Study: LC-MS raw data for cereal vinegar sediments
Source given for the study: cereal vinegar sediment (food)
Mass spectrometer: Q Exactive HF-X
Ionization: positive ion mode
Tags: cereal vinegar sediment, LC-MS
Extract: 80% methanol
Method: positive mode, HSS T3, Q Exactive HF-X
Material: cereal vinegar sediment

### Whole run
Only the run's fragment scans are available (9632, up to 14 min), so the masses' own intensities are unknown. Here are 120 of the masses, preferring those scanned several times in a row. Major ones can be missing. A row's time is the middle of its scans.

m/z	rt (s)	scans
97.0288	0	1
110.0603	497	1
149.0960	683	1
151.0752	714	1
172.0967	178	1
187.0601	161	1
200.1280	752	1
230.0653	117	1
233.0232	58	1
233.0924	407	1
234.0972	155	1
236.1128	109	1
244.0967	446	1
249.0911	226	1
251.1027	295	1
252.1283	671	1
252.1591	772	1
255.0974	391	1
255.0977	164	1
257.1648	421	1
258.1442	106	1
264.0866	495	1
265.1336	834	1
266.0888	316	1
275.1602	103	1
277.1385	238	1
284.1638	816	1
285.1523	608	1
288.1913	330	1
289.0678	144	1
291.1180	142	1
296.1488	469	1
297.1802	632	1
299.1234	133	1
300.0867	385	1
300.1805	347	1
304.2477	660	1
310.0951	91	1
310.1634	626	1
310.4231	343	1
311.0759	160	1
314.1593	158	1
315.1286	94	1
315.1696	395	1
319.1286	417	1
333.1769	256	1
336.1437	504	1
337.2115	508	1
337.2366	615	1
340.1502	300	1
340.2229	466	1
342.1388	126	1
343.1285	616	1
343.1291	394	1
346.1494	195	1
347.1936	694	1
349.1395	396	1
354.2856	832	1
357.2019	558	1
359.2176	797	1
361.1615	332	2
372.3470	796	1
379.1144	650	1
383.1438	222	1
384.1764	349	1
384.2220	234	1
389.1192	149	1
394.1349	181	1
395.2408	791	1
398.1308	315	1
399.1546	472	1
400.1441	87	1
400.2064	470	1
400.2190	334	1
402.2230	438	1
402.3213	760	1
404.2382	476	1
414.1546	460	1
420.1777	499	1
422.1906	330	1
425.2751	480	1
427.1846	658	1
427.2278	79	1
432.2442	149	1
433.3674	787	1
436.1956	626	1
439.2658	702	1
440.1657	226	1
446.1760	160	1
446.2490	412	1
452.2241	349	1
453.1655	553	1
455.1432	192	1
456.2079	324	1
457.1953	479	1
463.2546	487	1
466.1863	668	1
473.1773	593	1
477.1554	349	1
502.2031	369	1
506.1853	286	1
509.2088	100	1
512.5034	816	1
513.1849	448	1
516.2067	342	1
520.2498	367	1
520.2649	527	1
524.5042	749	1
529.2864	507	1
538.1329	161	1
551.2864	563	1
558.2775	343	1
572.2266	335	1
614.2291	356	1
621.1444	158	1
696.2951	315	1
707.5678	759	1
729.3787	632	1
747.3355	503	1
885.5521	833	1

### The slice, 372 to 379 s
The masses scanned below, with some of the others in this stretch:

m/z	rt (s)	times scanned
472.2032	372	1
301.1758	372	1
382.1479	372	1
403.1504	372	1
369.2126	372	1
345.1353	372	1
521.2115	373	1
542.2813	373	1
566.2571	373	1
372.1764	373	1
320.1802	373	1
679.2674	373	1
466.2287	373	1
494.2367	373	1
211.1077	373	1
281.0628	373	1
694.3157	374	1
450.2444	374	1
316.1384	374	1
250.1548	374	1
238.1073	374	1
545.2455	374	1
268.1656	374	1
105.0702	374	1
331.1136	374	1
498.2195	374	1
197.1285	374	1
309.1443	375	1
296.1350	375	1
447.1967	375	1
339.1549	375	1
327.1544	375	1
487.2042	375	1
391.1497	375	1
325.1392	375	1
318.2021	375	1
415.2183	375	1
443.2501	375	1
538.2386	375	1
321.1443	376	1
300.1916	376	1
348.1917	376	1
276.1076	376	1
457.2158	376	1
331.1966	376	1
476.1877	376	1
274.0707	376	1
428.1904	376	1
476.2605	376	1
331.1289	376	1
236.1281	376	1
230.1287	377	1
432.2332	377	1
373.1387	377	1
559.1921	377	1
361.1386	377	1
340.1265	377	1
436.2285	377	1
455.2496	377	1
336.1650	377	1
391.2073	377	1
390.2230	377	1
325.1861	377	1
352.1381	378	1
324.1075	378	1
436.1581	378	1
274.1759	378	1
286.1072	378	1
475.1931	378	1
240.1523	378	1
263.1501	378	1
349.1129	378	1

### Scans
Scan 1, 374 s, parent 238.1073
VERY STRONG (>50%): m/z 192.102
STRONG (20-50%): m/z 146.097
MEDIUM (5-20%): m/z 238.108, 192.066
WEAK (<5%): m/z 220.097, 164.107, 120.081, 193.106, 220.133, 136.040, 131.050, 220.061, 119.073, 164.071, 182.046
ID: Likely formula C12H15NO4 ([M+H]+, ion C12H16NO4+). (p = 0.98). Class: Carboxylic acids and derivatives.
Peak formulas, by exact mass:
146.097: C10H12N+
192.066: C10H10NO3+
192.102: C11H14NO2+
238.108: C12H16NO4+ precursor

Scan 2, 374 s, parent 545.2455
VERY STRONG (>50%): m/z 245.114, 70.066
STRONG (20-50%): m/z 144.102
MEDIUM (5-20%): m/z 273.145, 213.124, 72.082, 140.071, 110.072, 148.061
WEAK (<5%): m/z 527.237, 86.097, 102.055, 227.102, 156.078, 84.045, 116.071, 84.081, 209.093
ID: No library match. No confident formula. By mass alone: 144.102 C7H14NO2+, 140.071 C7H10NO2+, 110.072 C5H8N3+, 72.082 C4H10N+, 70.066 C4H8N+. Possible markers: 70.066 (proline immonium).

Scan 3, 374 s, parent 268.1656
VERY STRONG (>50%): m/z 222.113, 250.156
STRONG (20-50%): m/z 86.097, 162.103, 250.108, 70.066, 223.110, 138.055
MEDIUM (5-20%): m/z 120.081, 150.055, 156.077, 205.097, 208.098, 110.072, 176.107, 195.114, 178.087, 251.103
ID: Ion formula probably C13H22N3O3+. (p = 0.86).
Peak formulas, by exact mass:
70.066: C4H8N+
86.097: C5H12N+
110.072: C5H8N3+
120.081: C8H10N+
138.055: C7H8NO2+
150.055: C8H8NO2+
156.077: C6H10N3O2+
162.103: C9H12N3+
176.107: C11H14NO+
178.087: C10H12NO2+
195.114: C10H15N2O2+
205.097: C11H13N2O2+
208.098: C11H14NO3+
222.113: C12H16NO3+
250.156: C13H20N3O2+

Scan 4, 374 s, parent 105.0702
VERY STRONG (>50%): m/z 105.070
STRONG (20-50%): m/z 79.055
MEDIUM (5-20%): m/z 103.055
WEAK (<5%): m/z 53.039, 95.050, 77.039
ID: Composition C8H9+; not identified further. May be an in-source fragment. (p = 1.00).
Peak formulas, by exact mass:
53.039: C4H5+
77.039: C6H5+
79.055: C6H7+
105.070: C8H9+ precursor

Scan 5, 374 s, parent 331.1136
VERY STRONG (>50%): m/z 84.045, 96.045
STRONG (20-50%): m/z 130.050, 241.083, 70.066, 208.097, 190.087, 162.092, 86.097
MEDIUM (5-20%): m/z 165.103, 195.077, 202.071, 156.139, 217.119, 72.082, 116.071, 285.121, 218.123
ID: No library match. Formula candidates: C13H19N2O8+ 0.82. If right, neutral C13H18N2O8, [M+H]+. Under C13H19N2O8+: assigned ions: 241.083 C10H13N2O5+, 217.119 C9H17N2O4+, 208.097 C11H14NO3+, 202.071 C8H12NO5+, 195.077 C9H11N2O3+, 190.087 C11H12NO2+, 165.103 C9H13N2O+, 162.092 C10H12NO+, 130.050 C5H8NO3+, 116.071 C5H10NO2+, 96.045 C5H6NO+, 86.097 C5H12N+, 84.045 C4H6NO+, 72.082 C4H10N+, 70.066 C4H8N+. Precursor loses C5H7NO3 to 202.071.

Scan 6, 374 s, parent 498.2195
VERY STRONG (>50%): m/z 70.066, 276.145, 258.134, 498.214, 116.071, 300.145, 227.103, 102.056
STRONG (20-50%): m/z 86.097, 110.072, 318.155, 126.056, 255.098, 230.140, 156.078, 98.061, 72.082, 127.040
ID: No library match. No confident formula. By mass alone: 156.078 C6H10N3O2+, 127.040 C6H7O3+, 126.056 C6H8NO2+, 116.071 C5H10NO2+, 110.072 C5H8N3+, 102.056 C4H8NO2+, 98.061 C5H8NO+, 86.097 C5H12N+, 72.082 C4H10N+, 70.066 C4H8N+. Possible markers: 110.072 (histidine immonium), 86.097 (leucine or isoleucine immonium), 70.066 (proline immonium).

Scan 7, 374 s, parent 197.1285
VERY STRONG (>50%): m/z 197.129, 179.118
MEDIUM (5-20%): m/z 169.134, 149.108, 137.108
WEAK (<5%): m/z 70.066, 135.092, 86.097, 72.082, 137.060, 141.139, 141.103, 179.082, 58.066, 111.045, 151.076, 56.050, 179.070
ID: Composition C10H17N2O2+; not identified further. (p = 0.99).
Peak formulas, by exact mass:
70.066: C4H8N+
72.082: C4H10N+
86.097: C5H12N+
135.092: C8H11N2+
137.060: C8H9O2+
137.108: C8H13N2+
141.103: C7H13N2O+
141.139: C8H17N2+
149.108: C9H13N2+
169.134: C9H17N2O+
179.118: C10H15N2O+
197.129: C10H17N2O2+ precursor

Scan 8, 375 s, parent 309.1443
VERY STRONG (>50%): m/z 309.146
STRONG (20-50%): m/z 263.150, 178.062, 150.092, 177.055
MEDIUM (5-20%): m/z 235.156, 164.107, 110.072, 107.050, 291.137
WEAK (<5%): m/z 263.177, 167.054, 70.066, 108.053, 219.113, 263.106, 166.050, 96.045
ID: Ion formula probably C15H21N2O5+.

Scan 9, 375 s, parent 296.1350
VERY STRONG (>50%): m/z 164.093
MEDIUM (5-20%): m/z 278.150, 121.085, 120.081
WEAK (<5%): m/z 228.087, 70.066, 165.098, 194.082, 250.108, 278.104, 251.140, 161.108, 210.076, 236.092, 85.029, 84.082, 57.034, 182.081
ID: Likely formula C12H17N5O4 ([M+H]+, ion C12H18N5O4+). (p = 0.95). Class: Purine nucleosides.
Possible structures for C12H17N5O4 [M+H]+ (probability):
N6,N6-Dimethyladenosine, CN(C)c1ncnc2c1ncn2C1OC(CO)C(O)C1O (0.16)
n6-ethyladenosine, CCNc1ncnc2c1ncn2C1OC(CO)C(O)C1O (0.03)
something else (0.81)
Peak formulas, by exact mass:
120.081: C8H10N+
164.093: C7H10N5+

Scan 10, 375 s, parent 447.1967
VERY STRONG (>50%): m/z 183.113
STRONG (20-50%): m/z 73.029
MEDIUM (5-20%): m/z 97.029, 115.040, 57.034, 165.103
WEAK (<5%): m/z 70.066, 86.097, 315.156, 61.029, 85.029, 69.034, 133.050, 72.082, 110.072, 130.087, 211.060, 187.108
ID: Ion formula probably C19H31N2O10+. (p = 0.55).
Peak formulas, by exact mass:
57.034: C3H5O+
70.066: C4H8N+
73.029: C3H5O2+
86.097: C5H12N+
97.029: C5H5O2+
115.040: C5H7O3+
165.103: C9H13N2O+
183.113: C9H15N2O2+

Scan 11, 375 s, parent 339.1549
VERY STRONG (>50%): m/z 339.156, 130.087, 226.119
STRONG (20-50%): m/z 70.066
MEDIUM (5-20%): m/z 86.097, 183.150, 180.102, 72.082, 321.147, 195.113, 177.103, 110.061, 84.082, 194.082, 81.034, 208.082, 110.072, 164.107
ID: Composition C16H23N2O6+; not identified further. A better scan would help confirm this. (p = 0.94).
Peak formulas, by exact mass:
70.066: C4H8N+
72.082: C4H10N+
81.034: C5H5O+
84.082: C5H10N+
86.097: C5H12N+
110.061: C6H8NO+
130.087: C6H12NO2+
164.107: C10H14NO+
177.103: C10H13N2O+
180.102: C10H14NO2+
183.150: C10H19N2O+
194.082: C10H12NO3+
195.113: C10H15N2O2+
208.082: C7H14NO6+
321.147: C16H21N2O5+
339.156: C16H23N2O6+ precursor

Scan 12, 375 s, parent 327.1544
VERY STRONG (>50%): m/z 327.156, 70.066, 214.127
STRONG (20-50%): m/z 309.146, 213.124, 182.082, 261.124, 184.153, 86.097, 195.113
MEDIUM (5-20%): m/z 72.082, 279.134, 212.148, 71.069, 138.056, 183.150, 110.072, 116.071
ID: Ion formula probably C15H23N2O6+. (p = 0.52).
Peak formulas, by exact mass:
70.066: C4H8N+
72.082: C4H10N+
86.097: C5H12N+
116.071: C5H10NO2+
138.056: C7H8NO2+
182.082: C9H12NO3+
183.150: C10H19N2O+
195.113: C10H15N2O2+
213.124: C10H17N2O3+
261.124: C14H17N2O3+
309.146: C15H21N2O5+
327.156: C15H23N2O6+ precursor

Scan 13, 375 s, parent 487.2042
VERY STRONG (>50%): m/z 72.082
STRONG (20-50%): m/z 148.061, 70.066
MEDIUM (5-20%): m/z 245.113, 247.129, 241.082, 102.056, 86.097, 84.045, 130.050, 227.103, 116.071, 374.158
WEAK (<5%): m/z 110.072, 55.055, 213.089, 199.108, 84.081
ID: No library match. No confident formula. By mass alone: 130.050 C5H8NO3+, 116.071 C5H10NO2+, 102.056 C4H8NO2+, 86.097 C5H12N+, 84.045 C4H6NO+, 72.082 C4H10N+, 70.066 C4H8N+. Possible markers: 70.066 (proline immonium).

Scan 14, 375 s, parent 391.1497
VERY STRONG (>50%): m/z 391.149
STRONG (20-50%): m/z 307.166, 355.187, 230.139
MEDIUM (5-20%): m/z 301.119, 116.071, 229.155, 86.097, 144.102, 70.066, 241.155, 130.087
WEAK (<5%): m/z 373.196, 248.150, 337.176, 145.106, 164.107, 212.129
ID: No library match. No confident formula. By mass alone: 164.107 C10H14NO+, 144.102 C7H14NO2+, 130.087 C6H12NO2+, 116.071 C5H10NO2+, 86.097 C5H12N+, 70.066 C4H8N+. Possible markers: 86.097 (leucine or isoleucine immonium).

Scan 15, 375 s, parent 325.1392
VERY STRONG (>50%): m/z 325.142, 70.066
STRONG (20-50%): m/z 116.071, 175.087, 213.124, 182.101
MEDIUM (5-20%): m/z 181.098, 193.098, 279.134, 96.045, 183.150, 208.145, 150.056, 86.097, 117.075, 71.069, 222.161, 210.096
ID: Ion formula probably C15H21N2O6+. (p = 0.88).
Peak formulas, by exact mass:
70.066: C4H8N+
86.097: C5H12N+
96.045: C5H6NO+
116.071: C5H10NO2+
150.056: C8H8NO2+
175.087: C10H11N2O+
181.098: C9H13N2O2+
193.098: C10H13N2O2+
213.124: C10H17N2O3+
325.142: C15H21N2O6+ precursor

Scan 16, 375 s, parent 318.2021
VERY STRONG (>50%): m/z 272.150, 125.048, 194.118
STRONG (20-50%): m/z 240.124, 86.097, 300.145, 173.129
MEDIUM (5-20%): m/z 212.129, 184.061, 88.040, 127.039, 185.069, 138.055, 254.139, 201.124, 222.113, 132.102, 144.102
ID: Ion formula probably C14H28N3O5+. Another ion of the same compound would help confirm this. (p = 0.80).
Peak formulas, by exact mass:
86.097: C5H12N+
88.040: C3H6NO2+
125.048: C6H7NO2+•
127.039: C6H7O3+
132.102: C6H14NO2+
138.055: C7H8NO2+
144.102: C7H14NO2+
173.129: C8H17N2O2+
185.069: C8H11NO4+•
194.118: C11H16NO2+
201.124: C9H17N2O3+
212.129: C11H18NO3+
222.113: C12H16NO3+
240.124: C12H18NO4+
254.139: C13H20NO4+
272.150: C13H22NO5+

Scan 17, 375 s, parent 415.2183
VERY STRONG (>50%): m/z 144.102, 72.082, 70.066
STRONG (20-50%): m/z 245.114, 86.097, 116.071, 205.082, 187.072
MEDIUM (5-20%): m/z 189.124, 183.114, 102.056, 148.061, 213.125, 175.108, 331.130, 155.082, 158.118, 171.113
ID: Likely formula C18H30N4O7 ([M+H]+, ion C18H31N4O7+). (p = 0.97).
Peak formulas, by exact mass:
70.066: C4H8N+
72.082: C4H10N+
86.097: C5H12N+
102.056: C4H8NO2+
116.071: C5H10NO2+
144.102: C7H14NO2+
148.061: C5H10NO4+
155.082: C7H11N2O2+
158.118: C8H16NO2+
171.113: C8H15N2O2+
175.108: C7H15N2O3+
183.114: C9H15N2O2+
187.072: C7H11N2O4+
189.124: C8H17N2O3+
205.082: C7H13N2O5+
213.125: C10H17N2O3+
245.114: C10H17N2O5+

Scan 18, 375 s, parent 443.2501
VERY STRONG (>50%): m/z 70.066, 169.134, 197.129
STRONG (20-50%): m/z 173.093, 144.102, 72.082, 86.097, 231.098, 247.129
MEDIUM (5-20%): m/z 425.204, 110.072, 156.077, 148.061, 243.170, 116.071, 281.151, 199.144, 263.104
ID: Likely formula C20H34N4O7 ([M+H]+, ion C20H35N4O7+). (p = 0.98).
Peak formulas, by exact mass:
70.066: C4H8N+
72.082: C4H10N+
86.097: C5H12N+
110.072: C5H8N3+
116.071: C5H10NO2+
144.102: C7H14NO2+
148.061: C5H10NO4+
156.077: C6H10N3O2+
169.134: C9H17N2O+
173.093: C7H13N2O3+
197.129: C10H17N2O2+
199.144: C10H19N2O2+
231.098: C9H15N2O5+
247.129: C10H19N2O5+
281.151: C14H21N2O4+

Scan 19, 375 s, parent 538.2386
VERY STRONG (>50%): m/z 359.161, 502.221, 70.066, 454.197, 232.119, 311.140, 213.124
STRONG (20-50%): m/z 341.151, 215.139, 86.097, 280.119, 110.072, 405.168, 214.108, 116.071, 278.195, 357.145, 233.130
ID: Likely formula C25H35N3O10 ([M+H]+, ion C25H36N3O10+). A better scan would help confirm this. (p = 0.91).
Peak formulas, by exact mass:
70.066: C4H8N+
86.097: C5H12N+
110.072: C5H8N3+
116.071: C5H10NO2+
213.124: C10H17N2O3+
214.108: C10H16NO4+
215.139: C10H19N2O3+
232.119: C10H18NO5+
233.130: C13H17N2O2+
280.119: C14H18NO5+
311.140: C18H19N2O3+
341.151: C19H21N2O4+
357.145: C19H21N2O5+
359.161: C19H23N2O5+
405.168: C20H25N2O7+
454.197: C21H30N2O9+•
502.221: C25H32N3O8+

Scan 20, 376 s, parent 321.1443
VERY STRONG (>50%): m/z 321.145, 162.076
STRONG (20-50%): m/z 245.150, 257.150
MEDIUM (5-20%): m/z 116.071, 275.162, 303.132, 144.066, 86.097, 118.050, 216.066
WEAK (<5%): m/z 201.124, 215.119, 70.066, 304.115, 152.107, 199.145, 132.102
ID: Ion formula probably C16H21N2O5+. (p = 0.84).
Peak formulas, by exact mass:
70.066: C4H8N+
86.097: C5H12N+
116.071: C5H10NO2+
118.050: C4H8NO3+
144.066: C6H10NO3+
152.107: C9H14NO+
162.076: C6H12NO4+
201.124: C9H17N2O3+
215.119: C13H15N2O+
216.066: C12H10NO3+
321.145: C16H21N2O5+ precursor

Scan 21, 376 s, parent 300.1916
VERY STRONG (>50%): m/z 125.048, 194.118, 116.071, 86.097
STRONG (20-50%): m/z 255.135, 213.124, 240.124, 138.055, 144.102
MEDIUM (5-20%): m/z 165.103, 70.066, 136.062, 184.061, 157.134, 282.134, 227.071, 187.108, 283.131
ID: Likely formula C14H25N3O4 ([M+H]+, ion C14H26N3O4+). (p = 0.84).
Peak formulas, by exact mass:
70.066: C4H8N+
86.097: C5H12N+
116.071: C5H10NO2+
125.048: C6H7NO2+•
138.055: C7H8NO2+
144.102: C7H14NO2+
157.134: C8H17N2O+
165.103: C9H13N2O+
184.061: C8H10NO4+
187.108: C8H15N2O3+
194.118: C11H16NO2+
213.124: C10H17N2O3+
240.124: C12H18NO4+
255.135: C12H19N2O4+

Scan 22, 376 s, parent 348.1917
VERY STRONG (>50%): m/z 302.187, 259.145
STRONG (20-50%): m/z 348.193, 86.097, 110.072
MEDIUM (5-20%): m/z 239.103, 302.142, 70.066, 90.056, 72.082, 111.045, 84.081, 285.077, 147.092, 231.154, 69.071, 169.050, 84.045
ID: Ion formula probably C18H26N3O4+. (p = 0.84).
Peak formulas, by exact mass:
69.071: C5H9+
70.066: C4H8N+
72.082: C4H10N+
84.045: C4H6NO+
84.081: C5H10N+
86.097: C5H12N+
90.056: C3H8NO2+
110.072: C5H8N3+
111.045: C6H7O2+
147.092: C9H11N2+
169.050: C8H9O4+
239.103: C11H15N2O4+
259.145: C15H19N2O2+
302.187: C17H24N3O2+
348.193: C18H26N3O4+ precursor

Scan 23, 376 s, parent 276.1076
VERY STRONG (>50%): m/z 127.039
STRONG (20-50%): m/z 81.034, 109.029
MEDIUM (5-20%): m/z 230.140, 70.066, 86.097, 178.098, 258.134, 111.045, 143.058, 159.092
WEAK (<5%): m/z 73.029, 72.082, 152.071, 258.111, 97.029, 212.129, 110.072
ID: Composition C11H18NO7+; not identified further. (p = 0.97).
Peak formulas, by exact mass:
73.029: C3H5O2+
81.034: C5H5O+
109.029: C6H5O2+
111.045: C6H7O2+
127.039: C6H7O3+
152.071: C8H10NO2+

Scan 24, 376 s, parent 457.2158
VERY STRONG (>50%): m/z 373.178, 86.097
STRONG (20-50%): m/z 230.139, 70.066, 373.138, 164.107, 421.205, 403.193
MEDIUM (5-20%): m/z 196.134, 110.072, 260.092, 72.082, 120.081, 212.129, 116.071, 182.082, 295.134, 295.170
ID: Ion formula probably C21H33N2O9+. (p = 0.64).
Possible structures for C21H32N2O9 [M+H]+ (probability):
CCC(C)C(NC1(CO)OCC(O)C(O)C1O)C(=O)NC(Cc1ccc(O)cc1)C(=O)O (0.10)
something else (0.90)
Peak formulas, by exact mass:
70.066: C4H8N+
72.082: C4H10N+
86.097: C5H12N+
116.071: C5H10NO2+
120.081: C8H10N+
164.107: C10H14NO+
182.082: C9H12NO3+
196.134: C11H18NO2+
212.129: C11H18NO3+
230.139: C11H20NO4+
295.134: C19H19O3+
295.170: C20H23O2+
373.138: C16H23NO9+•
373.178: C20H25N2O5+

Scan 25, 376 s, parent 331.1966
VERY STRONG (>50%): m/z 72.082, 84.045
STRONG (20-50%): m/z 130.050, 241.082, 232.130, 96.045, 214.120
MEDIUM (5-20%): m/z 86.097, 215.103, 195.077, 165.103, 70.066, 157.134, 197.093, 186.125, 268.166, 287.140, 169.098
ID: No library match. No confident formula. By mass alone: 169.098 C8H13N2O2+, 165.103 C9H13N2O+, 157.134 C8H17N2O+, 130.050 C5H8NO3+, 96.045 C5H6NO+, 86.097 C5H12N+, 84.045 C4H6NO+, 72.082 C4H10N+, 70.066 C4H8N+. Possible markers: 86.097 (leucine or isoleucine immonium), 84.045 (glutamate or glutamine fragment), 70.066 (proline immonium).

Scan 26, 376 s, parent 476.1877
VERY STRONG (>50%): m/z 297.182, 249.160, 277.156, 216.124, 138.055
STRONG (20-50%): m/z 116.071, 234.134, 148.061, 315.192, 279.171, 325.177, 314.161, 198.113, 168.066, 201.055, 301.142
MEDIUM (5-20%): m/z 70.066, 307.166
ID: Ion formula probably C19H30N3O11+. This spectrum alone may not be enough to confirm it. (p = 0.64).
Possible structures (probability):
(anNAM)-Ae, CC(=O)NC1C2OCC(O2)C(O)C1OC(C)C(=O)NC(C)C(=O)NC(CCC(=O)O)C(=O)O as [M+H]+ (0.31)
CC(=O)NC1C(O)OC(CO)C(O)C1OC(C)C(=O)NC(C)C(=O)NC(CCC(=O)O)C(=O)O as [M+H-H2O]+ (0.09)
something else (0.60)
Peak formulas, by exact mass:
70.066: C4H8N+
116.071: C5H10NO2+
138.055: C7H8NO2+
148.061: C5H10NO4+
168.066: C8H10NO3+
198.113: C10H16NO3+
201.055: C12H9O3+
216.124: C10H18NO4+
234.134: C10H20NO5+
249.160: C14H21N2O2+
277.156: C15H21N2O3+
279.171: C15H23N2O3+
297.182: C15H25N2O4+
301.142: C13H21N2O6+
307.166: C16H23N2O4+
314.161: C15H24NO6+
315.192: C15H27N2O5+
325.177: C16H25N2O5+

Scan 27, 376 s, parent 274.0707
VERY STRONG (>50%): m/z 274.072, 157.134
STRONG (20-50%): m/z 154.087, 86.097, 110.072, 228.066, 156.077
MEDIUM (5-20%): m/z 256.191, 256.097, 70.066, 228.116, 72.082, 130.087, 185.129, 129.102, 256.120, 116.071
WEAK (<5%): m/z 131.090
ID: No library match. No confident formula. Precursor loses CH2O2 to 228.066. By mass alone: 156.077 C6H10N3O2+, 154.087 C8H12NO2+, 130.087 C6H12NO2+, 116.071 C5H10NO2+, 110.072 C5H8N3+, 86.097 C5H12N+, 72.082 C4H10N+, 70.066 C4H8N+. Possible markers: 110.072 (histidine immonium), 86.097 (leucine or isoleucine immonium), 70.066 (proline immonium).

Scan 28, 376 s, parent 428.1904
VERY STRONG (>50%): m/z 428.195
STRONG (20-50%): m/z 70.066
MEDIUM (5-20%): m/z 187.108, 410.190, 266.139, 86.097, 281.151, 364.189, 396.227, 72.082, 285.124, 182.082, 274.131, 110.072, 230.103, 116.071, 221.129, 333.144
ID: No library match. No confident formula. Precursor loses C6H10O5 to 266.139. By mass alone: 116.071 C5H10NO2+, 110.072 C5H8N3+, 86.097 C5H12N+, 70.066 C4H8N+. Possible markers: 110.072 (histidine immonium), 86.097 (leucine or isoleucine immonium), 70.066 (proline immonium).

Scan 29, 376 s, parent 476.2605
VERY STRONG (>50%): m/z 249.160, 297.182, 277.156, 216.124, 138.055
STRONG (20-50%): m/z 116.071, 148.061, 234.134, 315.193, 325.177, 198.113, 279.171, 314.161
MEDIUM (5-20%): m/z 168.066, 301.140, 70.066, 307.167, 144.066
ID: Likely formula C21H37N3O9 ([M+H]+, ion C21H38N3O9+). A better scan would help confirm this. (p = 0.72).
Peak formulas, by exact mass:
70.066: C4H8N+
116.071: C5H10NO2+
138.055: C7H8NO2+
144.066: C6H10NO3+
148.061: C5H10NO4+
168.066: C8H10NO3+
198.113: C10H16NO3+
216.124: C10H18NO4+
234.134: C10H20NO5+
249.160: C14H21N2O2+
279.171: C15H23N2O3+
297.182: C15H25N2O4+
301.140: C13H21N2O6+
314.161: C15H24NO6+
315.193: C15H27N2O5+
325.177: C16H25N2O5+

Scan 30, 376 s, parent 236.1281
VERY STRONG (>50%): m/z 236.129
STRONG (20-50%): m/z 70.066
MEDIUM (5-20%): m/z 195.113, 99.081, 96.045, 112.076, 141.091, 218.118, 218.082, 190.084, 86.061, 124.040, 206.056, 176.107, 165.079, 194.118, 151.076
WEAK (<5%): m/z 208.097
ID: Composition C13H18NO3+; not identified further. (p = 0.99).
Peak formulas, by exact mass:
70.066: C4H8N+
86.061: C4H8NO+
96.045: C5H6NO+
99.081: C6H11O+
112.076: C6H10NO+
124.040: C6H6NO2+
141.091: C8H13O2+
151.076: C9H11O2+
165.079: C9H11NO2+•
176.107: C11H14NO+
194.118: C11H16NO2+
208.097: C11H14NO3+
218.118: C13H16NO2+
236.129: C13H18NO3+ precursor

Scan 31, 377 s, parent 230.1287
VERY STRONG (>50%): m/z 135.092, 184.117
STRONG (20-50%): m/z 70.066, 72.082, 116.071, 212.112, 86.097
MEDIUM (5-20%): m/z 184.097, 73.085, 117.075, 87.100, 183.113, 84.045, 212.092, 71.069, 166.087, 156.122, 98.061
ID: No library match. No confident formula. By mass alone: 135.092 C8H11N2+, 98.061 C5H8NO+, 86.097 C5H12N+, 84.045 C4H6NO+, 72.082 C4H10N+, 70.066 C4H8N+. Possible markers: 86.097 (leucine or isoleucine immonium), 70.066 (proline immonium).

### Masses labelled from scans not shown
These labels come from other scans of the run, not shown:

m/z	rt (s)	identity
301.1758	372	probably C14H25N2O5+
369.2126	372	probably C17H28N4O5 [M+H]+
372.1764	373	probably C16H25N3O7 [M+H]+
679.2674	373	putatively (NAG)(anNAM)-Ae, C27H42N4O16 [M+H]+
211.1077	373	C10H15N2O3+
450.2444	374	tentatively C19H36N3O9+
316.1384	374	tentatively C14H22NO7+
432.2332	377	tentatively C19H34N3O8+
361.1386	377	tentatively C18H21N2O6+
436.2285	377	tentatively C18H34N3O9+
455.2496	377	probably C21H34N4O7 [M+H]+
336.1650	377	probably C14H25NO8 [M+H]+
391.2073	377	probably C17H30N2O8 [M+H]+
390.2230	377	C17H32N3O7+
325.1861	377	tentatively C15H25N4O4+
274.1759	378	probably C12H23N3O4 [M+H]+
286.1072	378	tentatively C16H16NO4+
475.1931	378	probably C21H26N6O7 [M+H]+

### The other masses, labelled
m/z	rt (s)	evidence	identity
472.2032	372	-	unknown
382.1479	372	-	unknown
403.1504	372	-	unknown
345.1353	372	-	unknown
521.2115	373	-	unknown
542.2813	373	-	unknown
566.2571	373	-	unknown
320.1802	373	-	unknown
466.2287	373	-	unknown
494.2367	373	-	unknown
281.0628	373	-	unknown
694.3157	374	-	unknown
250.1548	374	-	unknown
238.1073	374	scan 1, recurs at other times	probably C12H15NO4 [M+H]+ (perhaps background, or a peak's tail)
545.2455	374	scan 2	unknown
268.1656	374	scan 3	tentatively C13H22N3O3+
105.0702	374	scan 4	C8H9+
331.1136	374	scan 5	unknown
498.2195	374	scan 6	unknown
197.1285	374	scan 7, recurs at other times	C10H17N2O2+ (perhaps background, or a peak's tail)
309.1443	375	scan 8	tentatively C15H21N2O5+
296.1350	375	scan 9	probably C12H17N5O4 [M+H]+
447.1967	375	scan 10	tentatively C19H31N2O10+
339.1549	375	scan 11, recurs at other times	probably C16H23N2O6+ (perhaps background, or a peak's tail)
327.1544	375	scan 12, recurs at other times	tentatively C15H23N2O6+ (perhaps background, or a peak's tail)
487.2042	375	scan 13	unknown
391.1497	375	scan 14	unknown
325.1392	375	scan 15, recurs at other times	tentatively C15H21N2O6+ (perhaps background, or a peak's tail)
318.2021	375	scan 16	tentatively C14H28N3O5+
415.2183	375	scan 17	probably C18H30N4O7 [M+H]+
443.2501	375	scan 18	probably C20H34N4O7 [M+H]+
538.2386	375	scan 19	probably C25H35N3O10 [M+H]+
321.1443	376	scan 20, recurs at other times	tentatively C16H21N2O5+ (perhaps background, or a peak's tail)
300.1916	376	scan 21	probably C14H25N3O4 [M+H]+
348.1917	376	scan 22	tentatively C18H26N3O4+
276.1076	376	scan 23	C11H18NO7+
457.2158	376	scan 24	tentatively C21H33N2O9+
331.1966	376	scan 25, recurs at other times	unknown (perhaps background, or a peak's tail)
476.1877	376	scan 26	tentatively C19H30N3O11+
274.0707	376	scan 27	unknown
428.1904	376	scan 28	unknown
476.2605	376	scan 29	probably C21H37N3O9 [M+H]+
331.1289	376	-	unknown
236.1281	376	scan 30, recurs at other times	C13H18NO3+ (perhaps background, or a peak's tail)
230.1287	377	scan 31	unknown
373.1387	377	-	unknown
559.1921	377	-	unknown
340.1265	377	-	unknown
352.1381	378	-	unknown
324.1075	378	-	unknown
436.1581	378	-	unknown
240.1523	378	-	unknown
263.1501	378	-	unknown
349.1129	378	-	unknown